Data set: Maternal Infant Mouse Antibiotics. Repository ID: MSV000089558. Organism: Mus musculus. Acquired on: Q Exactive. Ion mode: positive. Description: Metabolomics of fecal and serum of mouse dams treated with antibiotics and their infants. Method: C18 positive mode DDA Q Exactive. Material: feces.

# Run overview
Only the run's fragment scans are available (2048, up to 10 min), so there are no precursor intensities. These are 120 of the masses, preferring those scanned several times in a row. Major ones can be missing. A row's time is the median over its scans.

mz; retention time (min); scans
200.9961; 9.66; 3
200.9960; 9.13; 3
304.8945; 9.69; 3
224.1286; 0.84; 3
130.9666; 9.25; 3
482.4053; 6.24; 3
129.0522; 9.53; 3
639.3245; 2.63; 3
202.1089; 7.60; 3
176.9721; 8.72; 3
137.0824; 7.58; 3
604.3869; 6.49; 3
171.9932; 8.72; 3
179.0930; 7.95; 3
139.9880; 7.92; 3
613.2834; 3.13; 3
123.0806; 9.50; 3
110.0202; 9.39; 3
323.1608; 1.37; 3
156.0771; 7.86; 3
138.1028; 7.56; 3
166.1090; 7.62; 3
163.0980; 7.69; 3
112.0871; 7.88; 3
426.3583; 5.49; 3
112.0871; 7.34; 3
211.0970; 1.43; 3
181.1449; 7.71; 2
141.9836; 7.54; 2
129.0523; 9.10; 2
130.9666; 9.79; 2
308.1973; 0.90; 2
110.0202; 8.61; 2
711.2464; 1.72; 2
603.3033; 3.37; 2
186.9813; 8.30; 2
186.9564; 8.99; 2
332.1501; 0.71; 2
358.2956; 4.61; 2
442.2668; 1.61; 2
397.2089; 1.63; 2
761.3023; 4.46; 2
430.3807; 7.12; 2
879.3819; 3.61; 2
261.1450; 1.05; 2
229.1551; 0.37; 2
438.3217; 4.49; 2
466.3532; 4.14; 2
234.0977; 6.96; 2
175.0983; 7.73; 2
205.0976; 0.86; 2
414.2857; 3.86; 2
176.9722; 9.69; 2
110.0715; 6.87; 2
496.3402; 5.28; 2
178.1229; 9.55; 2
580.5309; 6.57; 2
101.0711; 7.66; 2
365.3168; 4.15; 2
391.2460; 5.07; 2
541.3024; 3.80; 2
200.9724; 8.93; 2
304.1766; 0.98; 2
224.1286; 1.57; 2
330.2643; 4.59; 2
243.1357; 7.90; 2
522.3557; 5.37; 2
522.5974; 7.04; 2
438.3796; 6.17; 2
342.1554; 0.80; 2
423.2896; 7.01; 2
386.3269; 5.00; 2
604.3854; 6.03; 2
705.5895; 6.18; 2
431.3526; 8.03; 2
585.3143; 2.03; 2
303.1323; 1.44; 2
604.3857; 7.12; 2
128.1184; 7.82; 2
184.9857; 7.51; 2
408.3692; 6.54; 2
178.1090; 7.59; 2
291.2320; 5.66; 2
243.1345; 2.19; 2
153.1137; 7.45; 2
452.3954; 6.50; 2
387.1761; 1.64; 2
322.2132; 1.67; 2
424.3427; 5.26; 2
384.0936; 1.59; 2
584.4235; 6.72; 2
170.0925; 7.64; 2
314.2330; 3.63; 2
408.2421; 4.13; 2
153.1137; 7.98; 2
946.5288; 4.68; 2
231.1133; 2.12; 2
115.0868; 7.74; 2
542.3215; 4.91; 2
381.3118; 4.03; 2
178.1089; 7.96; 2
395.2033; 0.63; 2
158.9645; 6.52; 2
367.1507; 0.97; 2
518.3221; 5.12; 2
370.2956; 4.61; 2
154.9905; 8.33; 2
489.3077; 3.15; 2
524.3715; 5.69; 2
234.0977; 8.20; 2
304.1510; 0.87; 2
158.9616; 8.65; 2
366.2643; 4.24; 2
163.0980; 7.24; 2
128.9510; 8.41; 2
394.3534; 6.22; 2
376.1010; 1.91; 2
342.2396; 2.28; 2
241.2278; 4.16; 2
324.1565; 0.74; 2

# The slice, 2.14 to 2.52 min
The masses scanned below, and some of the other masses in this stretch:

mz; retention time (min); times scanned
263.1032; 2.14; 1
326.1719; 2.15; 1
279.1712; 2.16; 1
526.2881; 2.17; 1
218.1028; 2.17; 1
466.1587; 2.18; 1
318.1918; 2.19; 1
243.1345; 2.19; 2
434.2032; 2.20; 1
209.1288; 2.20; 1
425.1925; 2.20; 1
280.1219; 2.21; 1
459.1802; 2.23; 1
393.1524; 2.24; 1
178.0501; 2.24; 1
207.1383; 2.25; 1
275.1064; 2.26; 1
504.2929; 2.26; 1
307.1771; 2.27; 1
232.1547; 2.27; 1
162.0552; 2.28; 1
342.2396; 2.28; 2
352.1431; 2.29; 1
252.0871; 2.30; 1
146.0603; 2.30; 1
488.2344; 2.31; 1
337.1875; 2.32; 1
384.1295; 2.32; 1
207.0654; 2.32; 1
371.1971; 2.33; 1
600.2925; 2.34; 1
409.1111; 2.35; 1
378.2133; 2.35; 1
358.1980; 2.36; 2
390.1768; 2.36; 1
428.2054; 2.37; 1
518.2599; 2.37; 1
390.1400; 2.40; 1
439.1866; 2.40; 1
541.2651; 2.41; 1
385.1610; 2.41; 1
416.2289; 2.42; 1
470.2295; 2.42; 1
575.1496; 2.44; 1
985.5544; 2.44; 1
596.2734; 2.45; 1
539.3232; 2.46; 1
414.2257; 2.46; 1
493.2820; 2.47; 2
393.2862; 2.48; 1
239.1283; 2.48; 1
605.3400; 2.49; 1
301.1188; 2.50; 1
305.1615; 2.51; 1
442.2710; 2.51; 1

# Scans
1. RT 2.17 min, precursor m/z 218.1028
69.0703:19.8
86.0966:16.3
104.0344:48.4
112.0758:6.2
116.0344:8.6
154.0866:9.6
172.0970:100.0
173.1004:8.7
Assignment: Likely formula C9H15NO5 ([M+H]+, ion C9H16NO5+). Confidence 0.97.
Structure candidates for C9H15NO5 [M+H]+, most likely first:
- 19% 2-[(2-carboxyacetyl)amino]-3-methylpentanoic acid, CCC(C)C(NC(=O)CC(=O)O)C(=O)O (in silico)
- 81% other
Annotated peaks:
- m/z 69.0703 C5H9+
- m/z 86.0966 C5H12N+
- m/z 104.0344 C3H6NO3+
- m/z 112.0758 C6H10NO+
- m/z 116.0344 C4H6NO3+
- m/z 154.0866 C8H12NO2+
- m/z 172.0970 C8H14NO3+

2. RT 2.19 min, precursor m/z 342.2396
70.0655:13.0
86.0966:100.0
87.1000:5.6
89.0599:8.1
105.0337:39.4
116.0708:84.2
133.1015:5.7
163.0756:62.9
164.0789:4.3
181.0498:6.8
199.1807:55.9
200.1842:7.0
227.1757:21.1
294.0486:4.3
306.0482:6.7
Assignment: Composition C17H32N3O4+; not identified further. May be an in-source fragment. Confidence 1.00.
Annotated peaks:
- m/z 70.0655 C4H8N+
- m/z 86.0966 C5H12N+
- m/z 105.0337 C7H5O+
- m/z 116.0708 C5H10NO2+
- m/z 133.1015 C10H13+
- m/z 163.0756 C10H11O2+
- m/z 181.0498 C9H9O4+
- m/z 199.1807 C11H23N2O+
- m/z 227.1757 C12H23N2O2+

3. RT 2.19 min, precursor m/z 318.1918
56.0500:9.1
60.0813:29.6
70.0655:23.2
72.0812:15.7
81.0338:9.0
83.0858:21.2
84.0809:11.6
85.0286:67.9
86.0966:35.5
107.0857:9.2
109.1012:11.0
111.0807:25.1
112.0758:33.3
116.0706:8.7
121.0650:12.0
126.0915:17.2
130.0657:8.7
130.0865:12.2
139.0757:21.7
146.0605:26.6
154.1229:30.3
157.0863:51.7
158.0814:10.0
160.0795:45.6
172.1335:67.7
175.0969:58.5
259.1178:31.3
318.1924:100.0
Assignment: [M+H]+ of CAR 8:1;O2, C15H27NO6 (rule-based lipid annotation).
Annotated peaks:
- m/z 56.0500 C3H6N+
- m/z 60.0813 C3H10N+
- m/z 70.0655 C4H8N+
- m/z 72.0812 C4H10N+
- m/z 81.0338 C5H5O+
- m/z 83.0858 C6H11+
- m/z 84.0809 C5H10N+
- m/z 85.0286 C4H5O2+
- m/z 86.0966 C5H12N+
- m/z 107.0857 C8H11+
- m/z 109.1012 C8H13+
- m/z 111.0807 C7H11O+
- m/z 112.0758 C6H10NO+
- m/z 116.0706 C5H10NO2+
- m/z 121.0650 C8H9O+
- m/z 126.0915 C7H12NO+
- m/z 130.0657 C9H8N+
- m/z 130.0865 C6H12NO2+
- m/z 139.0757 C8H11O2+
- m/z 146.0605 C9H8NO+
- m/z 154.1229 C9H16NO+
- m/z 157.0863 C8H13O3+
- m/z 158.0814 C7H12NO3+
- m/z 172.1335 C9H18NO2+
- m/z 175.0969 C8H15O4+
- m/z 259.1178 C12H19O6+
- m/z 318.1924 C15H28NO6+ (precursor)

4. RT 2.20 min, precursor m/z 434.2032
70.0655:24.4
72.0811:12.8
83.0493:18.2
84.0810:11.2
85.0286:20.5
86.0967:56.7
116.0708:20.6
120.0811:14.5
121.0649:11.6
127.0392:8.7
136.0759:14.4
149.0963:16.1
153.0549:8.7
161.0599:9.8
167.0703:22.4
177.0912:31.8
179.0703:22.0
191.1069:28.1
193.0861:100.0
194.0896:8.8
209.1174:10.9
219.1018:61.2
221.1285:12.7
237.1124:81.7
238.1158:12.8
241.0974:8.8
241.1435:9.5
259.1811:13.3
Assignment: Composition C19H32NO10+; not identified further. Confidence 0.98.
Annotated peaks:
- m/z 83.0493 C5H7O+
- m/z 85.0286 C4H5O2+
- m/z 121.0649 C8H9O+
- m/z 127.0392 C6H7O3+
- m/z 149.0963 C10H13O+
- m/z 153.0549 C8H9O3+
- m/z 161.0599 C10H9O2+
- m/z 167.0703 C9H11O3+
- m/z 177.0912 C11H13O2+
- m/z 179.0703 C10H11O3+
- m/z 191.1069 C12H15O2+
- m/z 193.0861 C11H13O3+
- m/z 209.1174 C12H17O3+
- m/z 219.1018 C13H15O3+
- m/z 237.1124 C13H17O4+
- m/z 241.1435 C13H21O4+

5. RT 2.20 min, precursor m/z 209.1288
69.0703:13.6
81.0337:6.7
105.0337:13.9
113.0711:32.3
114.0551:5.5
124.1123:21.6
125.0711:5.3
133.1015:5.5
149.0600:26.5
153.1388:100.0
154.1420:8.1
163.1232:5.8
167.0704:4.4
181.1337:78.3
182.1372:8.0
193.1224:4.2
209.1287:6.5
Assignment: Composition C11H17N2O2+; not identified further. Confidence 0.91.
Annotated peaks:
- m/z 69.0703 C5H9+
- m/z 81.0337 C5H5O+
- m/z 105.0337 C7H5O+
- m/z 113.0711 C5H9N2O+
- m/z 114.0551 C5H8NO2+
- m/z 124.1123 C8H14N+
- m/z 125.0711 C6H9N2O+
- m/z 133.1015 C10H13+
- m/z 149.0600 C9H9O2+
- m/z 153.1388 C9H17N2+
- m/z 163.1232 C10H15N2+
- m/z 181.1337 C10H17N2O+
- m/z 209.1287 C11H17N2O2+ (precursor)

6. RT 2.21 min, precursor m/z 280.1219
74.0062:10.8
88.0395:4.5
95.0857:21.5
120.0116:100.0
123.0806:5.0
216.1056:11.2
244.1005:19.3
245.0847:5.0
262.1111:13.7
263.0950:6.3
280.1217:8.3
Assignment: Likely formula C11H21NO5S ([M+H]+, ion C11H22NO5S+). Confidence 0.99. Class: Carboxylic acids and derivatives.
Structure candidates for C11H21NO5S [M+H]+, most likely first:
- 15% CCCCCC(O)C(SCC(N)C(=O)O)C(=O)O (in silico)
- 85% other
Annotated peaks:
- m/z 74.0062 C2H4NS+
- m/z 88.0395 C3H6NO2+
- m/z 95.0857 C7H11+
- m/z 120.0116 C3H6NO2S+
- m/z 123.0806 C8H11O+
- m/z 216.1056 C10H18NO2S+
- m/z 244.1005 C11H18NO3S+
- m/z 245.0847 C11H17O4S+
- m/z 262.1111 C11H20NO4S+
- m/z 263.0950 C11H19O5S+
- m/z 280.1217 C11H22NO5S+ (precursor)

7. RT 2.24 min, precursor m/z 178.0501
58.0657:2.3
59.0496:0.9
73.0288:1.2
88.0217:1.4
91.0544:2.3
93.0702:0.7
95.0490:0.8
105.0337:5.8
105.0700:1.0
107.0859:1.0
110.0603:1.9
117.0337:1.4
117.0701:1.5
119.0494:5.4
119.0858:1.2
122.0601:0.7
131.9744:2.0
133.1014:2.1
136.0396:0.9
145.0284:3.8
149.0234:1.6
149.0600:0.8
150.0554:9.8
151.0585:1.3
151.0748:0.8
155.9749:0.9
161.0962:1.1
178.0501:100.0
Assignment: Composition C9H8NO3+; not identified further. Confidence 1.00.
Annotated peaks:
- m/z 73.0288 C3H5O2+
- m/z 91.0544 C7H7+
- m/z 95.0490 C6H7O+
- m/z 105.0337 C7H5O+
- m/z 117.0337 C8H5O+
- m/z 119.0494 C8H7O+
- m/z 122.0601 C7H8NO+
- m/z 136.0396 C7H6NO2+
- m/z 149.0234 C8H5O3+
- m/z 150.0554 C8H8NO2+
- m/z 178.0501 C9H8NO3+ (precursor)

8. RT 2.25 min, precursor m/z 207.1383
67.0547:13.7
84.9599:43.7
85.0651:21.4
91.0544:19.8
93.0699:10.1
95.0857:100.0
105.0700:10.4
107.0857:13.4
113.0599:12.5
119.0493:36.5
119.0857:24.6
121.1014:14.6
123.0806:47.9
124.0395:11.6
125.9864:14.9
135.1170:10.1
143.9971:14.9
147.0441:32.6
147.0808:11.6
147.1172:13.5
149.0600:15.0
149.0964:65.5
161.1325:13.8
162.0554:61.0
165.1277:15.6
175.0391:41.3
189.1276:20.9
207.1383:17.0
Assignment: Composition C13H19O2+; not identified further. Confidence 0.98.
Annotated peaks:
- m/z 67.0547 C5H7+
- m/z 85.0651 C5H9O+
- m/z 91.0544 C7H7+
- m/z 93.0699 C7H9+
- m/z 95.0857 C7H11+
- m/z 105.0700 C8H9+
- m/z 107.0857 C8H11+
- m/z 113.0599 C6H9O2+
- m/z 119.0493 C8H7O+
- m/z 119.0857 C9H11+
- m/z 121.1014 C9H13+
- m/z 123.0806 C8H11O+
- m/z 135.1170 C10H15+
- m/z 147.0808 C10H11O+
- m/z 147.1172 C11H15+
- m/z 149.0600 C9H9O2+
- m/z 149.0964 C10H13O+
- m/z 161.1325 C12H17+
- m/z 165.1277 C11H17O+
- m/z 189.1276 C13H17O+
- m/z 207.1383 C13H19O2+ (precursor)

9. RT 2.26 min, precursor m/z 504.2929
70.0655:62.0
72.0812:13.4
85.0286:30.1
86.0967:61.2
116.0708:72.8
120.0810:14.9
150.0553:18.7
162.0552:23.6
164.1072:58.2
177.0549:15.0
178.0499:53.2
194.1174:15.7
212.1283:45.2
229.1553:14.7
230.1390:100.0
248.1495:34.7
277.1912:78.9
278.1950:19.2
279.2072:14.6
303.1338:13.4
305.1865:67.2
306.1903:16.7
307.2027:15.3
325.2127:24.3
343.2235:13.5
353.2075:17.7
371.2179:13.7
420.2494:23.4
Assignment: Likely formula C23H41N3O9 ([M+H]+, ion C23H42N3O9+). Confidence 0.94. Class: Carboxylic acids and derivatives.
Annotated peaks:
- m/z 70.0655 C4H8N+
- m/z 72.0812 C4H10N+
- m/z 85.0286 C4H5O2+
- m/z 86.0967 C5H12N+
- m/z 116.0708 C5H10NO2+
- m/z 120.0810 C8H10N+
- m/z 150.0553 C8H8NO2+
- m/z 162.0552 C9H8NO2+
- m/z 164.1072 C10H14NO+
- m/z 177.0549 C10H9O3+
- m/z 178.0499 C9H8NO3+
- m/z 194.1174 C11H16NO2+
- m/z 212.1283 C11H18NO3+
- m/z 229.1553 C11H21N2O3+
- m/z 230.1390 C11H20NO4+
- m/z 248.1495 C11H22NO5+
- m/z 277.1912 C16H25N2O2+
- m/z 279.2072 C16H27N2O2+
- m/z 307.2027 C17H27N2O3+
- m/z 325.2127 C17H29N2O4+
- m/z 343.2235 C17H31N2O5+
- m/z 353.2075 C18H29N2O5+
- m/z 371.2179 C18H31N2O6+
- m/z 420.2494 C22H34N3O5+

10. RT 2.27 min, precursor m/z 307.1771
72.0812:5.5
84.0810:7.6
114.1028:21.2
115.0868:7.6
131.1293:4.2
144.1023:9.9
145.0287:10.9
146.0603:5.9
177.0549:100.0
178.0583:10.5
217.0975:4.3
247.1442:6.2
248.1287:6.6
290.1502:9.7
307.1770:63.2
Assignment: Composition C15H23N4O3+; not identified further. Confidence 1.00. Class: Cinnamic acids and derivatives.
Annotated peaks:
- m/z 72.0812 C4H10N+
- m/z 84.0810 C5H10N+
- m/z 114.1028 C5H12N3+
- m/z 115.0868 C5H11N2O+
- m/z 131.1293 C5H15N4+
- m/z 144.1023 C7H14NO2+
- m/z 145.0287 C9H5O2+
- m/z 146.0603 C9H8NO+
- m/z 177.0549 C10H9O3+
- m/z 217.0975 C12H13N2O2+
- m/z 247.1442 C14H19N2O2+
- m/z 248.1287 C14H18NO3+
- m/z 290.1502 C15H20N3O3+
- m/z 307.1770 C15H23N4O3+ (precursor)

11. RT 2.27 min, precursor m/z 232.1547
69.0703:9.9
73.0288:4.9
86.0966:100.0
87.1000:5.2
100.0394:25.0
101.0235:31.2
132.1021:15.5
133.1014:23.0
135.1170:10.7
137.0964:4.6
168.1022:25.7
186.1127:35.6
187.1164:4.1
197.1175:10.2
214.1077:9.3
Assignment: Composition C11H22NO4+; not identified further. Confidence 1.00.
Annotated peaks:
- m/z 69.0703 C5H9+
- m/z 73.0288 C3H5O2+
- m/z 86.0966 C5H12N+
- m/z 100.0394 C4H6NO2+
- m/z 101.0235 C4H5O3+
- m/z 132.1021 C6H14NO2+
- m/z 133.1014 C10H13+
- m/z 135.1170 C10H15+
- m/z 137.0964 C9H13O+
- m/z 168.1022 C9H14NO2+
- m/z 186.1127 C9H16NO3+
- m/z 197.1175 C11H17O3+

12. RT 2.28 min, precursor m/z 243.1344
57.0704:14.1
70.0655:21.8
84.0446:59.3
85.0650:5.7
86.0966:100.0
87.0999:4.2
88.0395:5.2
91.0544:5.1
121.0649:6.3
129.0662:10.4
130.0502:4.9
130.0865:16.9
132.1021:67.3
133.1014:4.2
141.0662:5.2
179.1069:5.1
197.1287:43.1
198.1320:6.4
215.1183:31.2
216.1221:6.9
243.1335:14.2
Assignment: Composition C11H19N2O4+; not identified further. Confidence 1.00. Class: Carboxylic acids and derivatives.
Annotated peaks:
- m/z 57.0704 C4H9+
- m/z 70.0655 C4H8N+
- m/z 84.0446 C4H6NO+
- m/z 85.0650 C5H9O+
- m/z 86.0966 C5H12N+
- m/z 88.0395 C3H6NO2+
- m/z 91.0544 C7H7+
- m/z 121.0649 C8H9O+
- m/z 129.0662 C5H9N2O2+
- m/z 130.0502 C5H8NO3+
- m/z 130.0865 C6H12NO2+
- m/z 132.1021 C6H14NO2+
- m/z 133.1014 C10H13+
- m/z 141.0662 C6H9N2O2+
- m/z 197.1287 C10H17N2O2+
- m/z 243.1335 C11H19N2O4+ (precursor)

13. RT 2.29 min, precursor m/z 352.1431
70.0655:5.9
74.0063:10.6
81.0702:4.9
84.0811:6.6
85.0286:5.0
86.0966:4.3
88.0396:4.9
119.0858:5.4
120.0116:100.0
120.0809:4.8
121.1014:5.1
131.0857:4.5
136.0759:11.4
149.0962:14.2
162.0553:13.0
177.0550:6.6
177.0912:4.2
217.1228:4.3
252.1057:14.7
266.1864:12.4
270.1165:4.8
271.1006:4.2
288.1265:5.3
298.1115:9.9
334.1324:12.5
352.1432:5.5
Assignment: Likely formula C14H25NO7S ([M+H]+, ion C14H26NO7S+). Confidence 0.82.
Annotated peaks:
- m/z 70.0655 C4H8N+
- m/z 74.0063 C2H4NS+
- m/z 81.0702 C6H9+
- m/z 84.0811 C5H10N+
- m/z 85.0286 C4H5O2+
- m/z 86.0966 C5H12N+
- m/z 88.0396 C3H6NO2+
- m/z 119.0858 C9H11+
- m/z 120.0116 C3H6NO2S+
- m/z 120.0809 C8H10N+
- m/z 121.1014 C9H13+
- m/z 131.0857 C10H11+
- m/z 136.0759 C8H10NO+
- m/z 149.0962 C10H13O+
- m/z 162.0553 C9H8NO2+
- m/z 177.0550 C10H9O3+
- m/z 177.0912 C11H13O2+
- m/z 252.1057 C13H18NO2S+
- m/z 270.1165 C13H20NO3S+
- m/z 271.1006 C13H19O4S+
- m/z 288.1265 C13H22NO4S+
- m/z 298.1115 C14H20NO4S+
- m/z 334.1324 C14H24NO6S+
- m/z 352.1432 C14H26NO7S+ (precursor)

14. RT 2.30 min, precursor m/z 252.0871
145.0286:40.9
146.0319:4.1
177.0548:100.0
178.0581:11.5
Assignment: Composition C12H14NO5+; not identified further. Confidence 0.99.
Annotated peaks:
- m/z 145.0286 C9H5O2+
- m/z 177.0548 C10H9O3+

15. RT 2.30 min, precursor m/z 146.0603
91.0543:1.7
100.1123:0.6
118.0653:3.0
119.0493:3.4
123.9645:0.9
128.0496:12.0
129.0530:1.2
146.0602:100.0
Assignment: Composition C9H8NO+; not identified further. Confidence 1.00.
Annotated peaks:
- m/z 91.0543 C7H7+
- m/z 118.0653 C8H8N+
- m/z 119.0493 C8H7O+
- m/z 128.0496 C9H6N+
- m/z 146.0602 C9H8NO+ (precursor)

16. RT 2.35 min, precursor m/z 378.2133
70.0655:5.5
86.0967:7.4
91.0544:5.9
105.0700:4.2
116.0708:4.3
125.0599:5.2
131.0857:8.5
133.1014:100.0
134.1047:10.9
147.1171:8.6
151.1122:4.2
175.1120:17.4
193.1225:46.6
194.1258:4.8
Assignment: Likely formula C17H28O8 ([M+NH4]+, ion C17H32NO8+). Confidence 0.93.
Annotated peaks:
- m/z 91.0544 C7H7+
- m/z 105.0700 C8H9+
- m/z 125.0599 C7H9O2+
- m/z 131.0857 C10H11+
- m/z 133.1014 C10H13+
- m/z 147.1171 C11H15+
- m/z 151.1122 C10H15O+
- m/z 175.1120 C12H15O+
- m/z 193.1225 C12H17O2+

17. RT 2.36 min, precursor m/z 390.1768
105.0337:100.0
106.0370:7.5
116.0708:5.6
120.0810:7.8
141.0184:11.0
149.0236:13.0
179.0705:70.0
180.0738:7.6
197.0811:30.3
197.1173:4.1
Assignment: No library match. Ranked ion formulas (unconfirmed): C17H28NO9+, score 0.83. Assuming C17H28NO9+: fragment formulas: 197.1173 C11H17O3+, 197.0811 C10H13O4+, 179.0705 C10H11O3+, 149.0236 C8H5O3+, 141.0184 C6H5O4+, 105.0337 C7H5O+.

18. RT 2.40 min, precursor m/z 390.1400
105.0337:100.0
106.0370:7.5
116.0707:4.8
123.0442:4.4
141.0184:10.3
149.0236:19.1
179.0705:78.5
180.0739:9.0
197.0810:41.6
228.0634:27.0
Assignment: Likely formula C16H20O10 ([M+NH4]+, ion C16H24NO10+). Confidence 0.95.
Structure candidates for C16H20O10 [M+NH4]+, most likely first:
- 18% O=C(OCC(O)COC1OC(C(=O)O)C(O)C(O)C1O)c1ccccc1
- 12% O=C(OCC(CO)OC1OC(C(=O)O)C(O)C(O)C1O)c1ccccc1 (in silico)
- 70% other
Annotated peaks:
- m/z 105.0337 C7H5O+
- m/z 123.0442 C7H7O2+
- m/z 141.0184 C6H5O4+
- m/z 149.0236 C8H5O3+
- m/z 179.0705 C10H11O3+
- m/z 197.0810 C10H13O4+
- m/z 228.0634 C10H12O6+•

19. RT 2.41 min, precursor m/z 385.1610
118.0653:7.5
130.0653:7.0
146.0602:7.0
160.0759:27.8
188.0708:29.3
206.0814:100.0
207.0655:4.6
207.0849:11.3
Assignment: Likely formula C17H21NO8 ([M+NH4]+, ion C17H25N2O8+). Confidence 0.99. Class: Indoles and derivatives.
Structure candidates for C17H21NO8 [M+NH4]+, most likely first:
- 12% O=C(O)C(Cc1c[nH]c2ccccc12)OC1OC(CO)C(O)C(O)C1O (in silico)
- 88% other
Annotated peaks:
- m/z 118.0653 C8H8N+
- m/z 130.0653 C9H8N+
- m/z 146.0602 C9H8NO+
- m/z 160.0759 C10H10NO+
- m/z 188.0708 C11H10NO2+
- m/z 206.0814 C11H12NO3+
- m/z 207.0655 C11H11O4+

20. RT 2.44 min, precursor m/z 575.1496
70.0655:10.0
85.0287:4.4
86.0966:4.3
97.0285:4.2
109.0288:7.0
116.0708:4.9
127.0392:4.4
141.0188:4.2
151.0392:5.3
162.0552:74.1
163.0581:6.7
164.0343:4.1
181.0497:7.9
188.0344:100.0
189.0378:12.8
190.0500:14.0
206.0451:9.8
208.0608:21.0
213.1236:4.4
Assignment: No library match. Ranked ion formulas (unconfirmed): C30H27N2O8S+, score 0.18. Fragments with one fitting formula: 109.0288 C6H5O2+, 70.0655 C4H8N+.

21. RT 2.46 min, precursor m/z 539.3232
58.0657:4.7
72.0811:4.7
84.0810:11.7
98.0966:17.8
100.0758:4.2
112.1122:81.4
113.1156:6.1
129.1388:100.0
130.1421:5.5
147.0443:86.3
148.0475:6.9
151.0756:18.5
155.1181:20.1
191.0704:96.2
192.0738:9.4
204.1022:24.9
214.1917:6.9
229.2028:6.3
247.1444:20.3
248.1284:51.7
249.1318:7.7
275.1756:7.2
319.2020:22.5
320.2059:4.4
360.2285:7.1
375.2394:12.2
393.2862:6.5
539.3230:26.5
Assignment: Likely formula C30H42N4O5 ([M+H]+, ion C30H43N4O5+). Confidence 0.97.
Structure candidates for C30H42N4O5 [M+H]+, most likely first:
- 13% COc1ccc(C=CC(=O)N2CCCCNCCCNC(c3ccc(O)cc3)CC(=O)NCCC2)cc1OC (in silico)
- 87% other
Annotated peaks:
- m/z 58.0657 C3H8N+
- m/z 72.0811 C4H10N+
- m/z 84.0810 C5H10N+
- m/z 98.0966 C6H12N+
- m/z 100.0758 C5H10NO+
- m/z 112.1122 C7H14N+
- m/z 129.1388 C7H17N2+
- m/z 147.0443 C9H7O2+
- m/z 151.0756 C9H11O2+
- m/z 155.1181 C8H15N2O+
- m/z 191.0704 C11H11O3+
- m/z 204.1022 C12H14NO2+
- m/z 214.1917 C11H24N3O+
- m/z 229.2028 C11H25N4O+
- m/z 247.1444 C14H19N2O2+
- m/z 248.1284 C14H18NO3+
- m/z 275.1756 C16H23N2O2+
- m/z 319.2020 C18H27N2O3+
- m/z 360.2285 C20H30N3O3+
- m/z 375.2394 C20H31N4O3+
- m/z 393.2862 C21H37N4O3+
- m/z 539.3230 C30H43N4O5+ (precursor)

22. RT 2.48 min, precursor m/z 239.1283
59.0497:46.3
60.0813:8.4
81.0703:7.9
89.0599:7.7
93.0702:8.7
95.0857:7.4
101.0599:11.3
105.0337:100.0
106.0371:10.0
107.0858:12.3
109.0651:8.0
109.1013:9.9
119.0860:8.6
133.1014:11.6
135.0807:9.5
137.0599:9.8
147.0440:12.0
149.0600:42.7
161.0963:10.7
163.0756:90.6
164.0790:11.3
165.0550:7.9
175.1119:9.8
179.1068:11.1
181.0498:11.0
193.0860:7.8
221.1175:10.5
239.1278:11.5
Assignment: Tentative composition C13H19O4+. Confidence 0.71.
Annotated peaks:
- m/z 59.0497 C3H7O+
- m/z 81.0703 C6H9+
- m/z 89.0599 C4H9O2+
- m/z 93.0702 C7H9+
- m/z 95.0857 C7H11+
- m/z 101.0599 C5H9O2+
- m/z 105.0337 C7H5O+
- m/z 107.0858 C8H11+
- m/z 109.0651 C7H9O+
- m/z 109.1013 C8H13+
- m/z 119.0860 C9H11+
- m/z 133.1014 C10H13+
- m/z 135.0807 C9H11O+
- m/z 137.0599 C8H9O2+
- m/z 149.0600 C9H9O2+
- m/z 161.0963 C11H13O+
- m/z 163.0756 C10H11O2+
- m/z 165.0550 C9H9O3+
- m/z 175.1119 C12H15O+
- m/z 179.1068 C11H15O2+
- m/z 181.0498 C9H9O4+
- m/z 193.0860 C11H13O3+
- m/z 221.1175 C13H17O3+
- m/z 239.1278 C13H19O4+ (precursor)

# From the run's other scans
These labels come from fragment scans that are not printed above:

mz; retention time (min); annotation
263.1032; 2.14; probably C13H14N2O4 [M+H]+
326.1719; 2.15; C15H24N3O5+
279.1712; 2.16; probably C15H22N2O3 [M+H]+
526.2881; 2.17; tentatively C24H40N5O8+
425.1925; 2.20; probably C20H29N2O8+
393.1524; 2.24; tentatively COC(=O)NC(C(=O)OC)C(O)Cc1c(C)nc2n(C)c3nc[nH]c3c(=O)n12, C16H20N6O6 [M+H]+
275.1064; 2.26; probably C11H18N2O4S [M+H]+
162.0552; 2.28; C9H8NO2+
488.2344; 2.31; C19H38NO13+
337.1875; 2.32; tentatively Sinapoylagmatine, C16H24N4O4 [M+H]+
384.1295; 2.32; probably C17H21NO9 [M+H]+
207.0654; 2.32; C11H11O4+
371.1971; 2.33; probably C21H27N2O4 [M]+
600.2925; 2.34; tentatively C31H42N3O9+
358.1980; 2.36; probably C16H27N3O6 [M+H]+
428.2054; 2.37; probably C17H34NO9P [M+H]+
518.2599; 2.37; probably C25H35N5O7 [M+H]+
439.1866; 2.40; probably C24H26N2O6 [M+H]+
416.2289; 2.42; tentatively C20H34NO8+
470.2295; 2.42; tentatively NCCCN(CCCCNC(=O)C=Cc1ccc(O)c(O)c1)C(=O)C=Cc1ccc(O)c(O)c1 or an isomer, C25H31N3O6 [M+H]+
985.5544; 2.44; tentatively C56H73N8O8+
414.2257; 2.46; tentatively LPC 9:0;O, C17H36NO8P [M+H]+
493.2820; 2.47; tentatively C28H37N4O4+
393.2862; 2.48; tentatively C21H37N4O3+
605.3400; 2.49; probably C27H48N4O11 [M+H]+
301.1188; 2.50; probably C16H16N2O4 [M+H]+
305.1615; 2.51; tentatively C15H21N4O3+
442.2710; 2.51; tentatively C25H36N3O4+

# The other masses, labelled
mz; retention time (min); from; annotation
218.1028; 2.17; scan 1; probably C9H15NO5 [M+H]+
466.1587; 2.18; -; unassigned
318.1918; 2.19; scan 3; CAR 8:1;O2, C15H27NO6 [M+H]+
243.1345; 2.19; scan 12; C11H19N2O4+
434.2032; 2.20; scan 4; C19H32NO10+
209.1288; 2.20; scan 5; C11H17N2O2+
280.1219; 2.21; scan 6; probably C11H21NO5S [M+H]+
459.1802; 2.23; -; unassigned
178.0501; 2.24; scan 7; C9H8NO3+
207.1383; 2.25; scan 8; C13H19O2+
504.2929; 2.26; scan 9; probably C23H41N3O9 [M+H]+
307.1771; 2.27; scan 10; C15H23N4O3+
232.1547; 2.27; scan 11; C11H22NO4+
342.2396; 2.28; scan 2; C17H32N3O4+
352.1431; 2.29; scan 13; probably C14H25NO7S [M+H]+
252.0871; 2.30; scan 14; C12H14NO5+
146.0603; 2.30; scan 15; C9H8NO+
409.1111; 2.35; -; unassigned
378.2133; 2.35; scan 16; probably C17H28O8 [M+NH4]+
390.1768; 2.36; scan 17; unassigned
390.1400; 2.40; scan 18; probably C16H20O10 [M+NH4]+
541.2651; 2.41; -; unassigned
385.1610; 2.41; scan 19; probably C17H21NO8 [M+NH4]+
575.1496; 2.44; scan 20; unassigned
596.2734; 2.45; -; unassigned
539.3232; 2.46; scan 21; probably C30H42N4O5 [M+H]+
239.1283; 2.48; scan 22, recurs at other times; tentatively C13H19O4+ (perhaps background, or a peak's tail)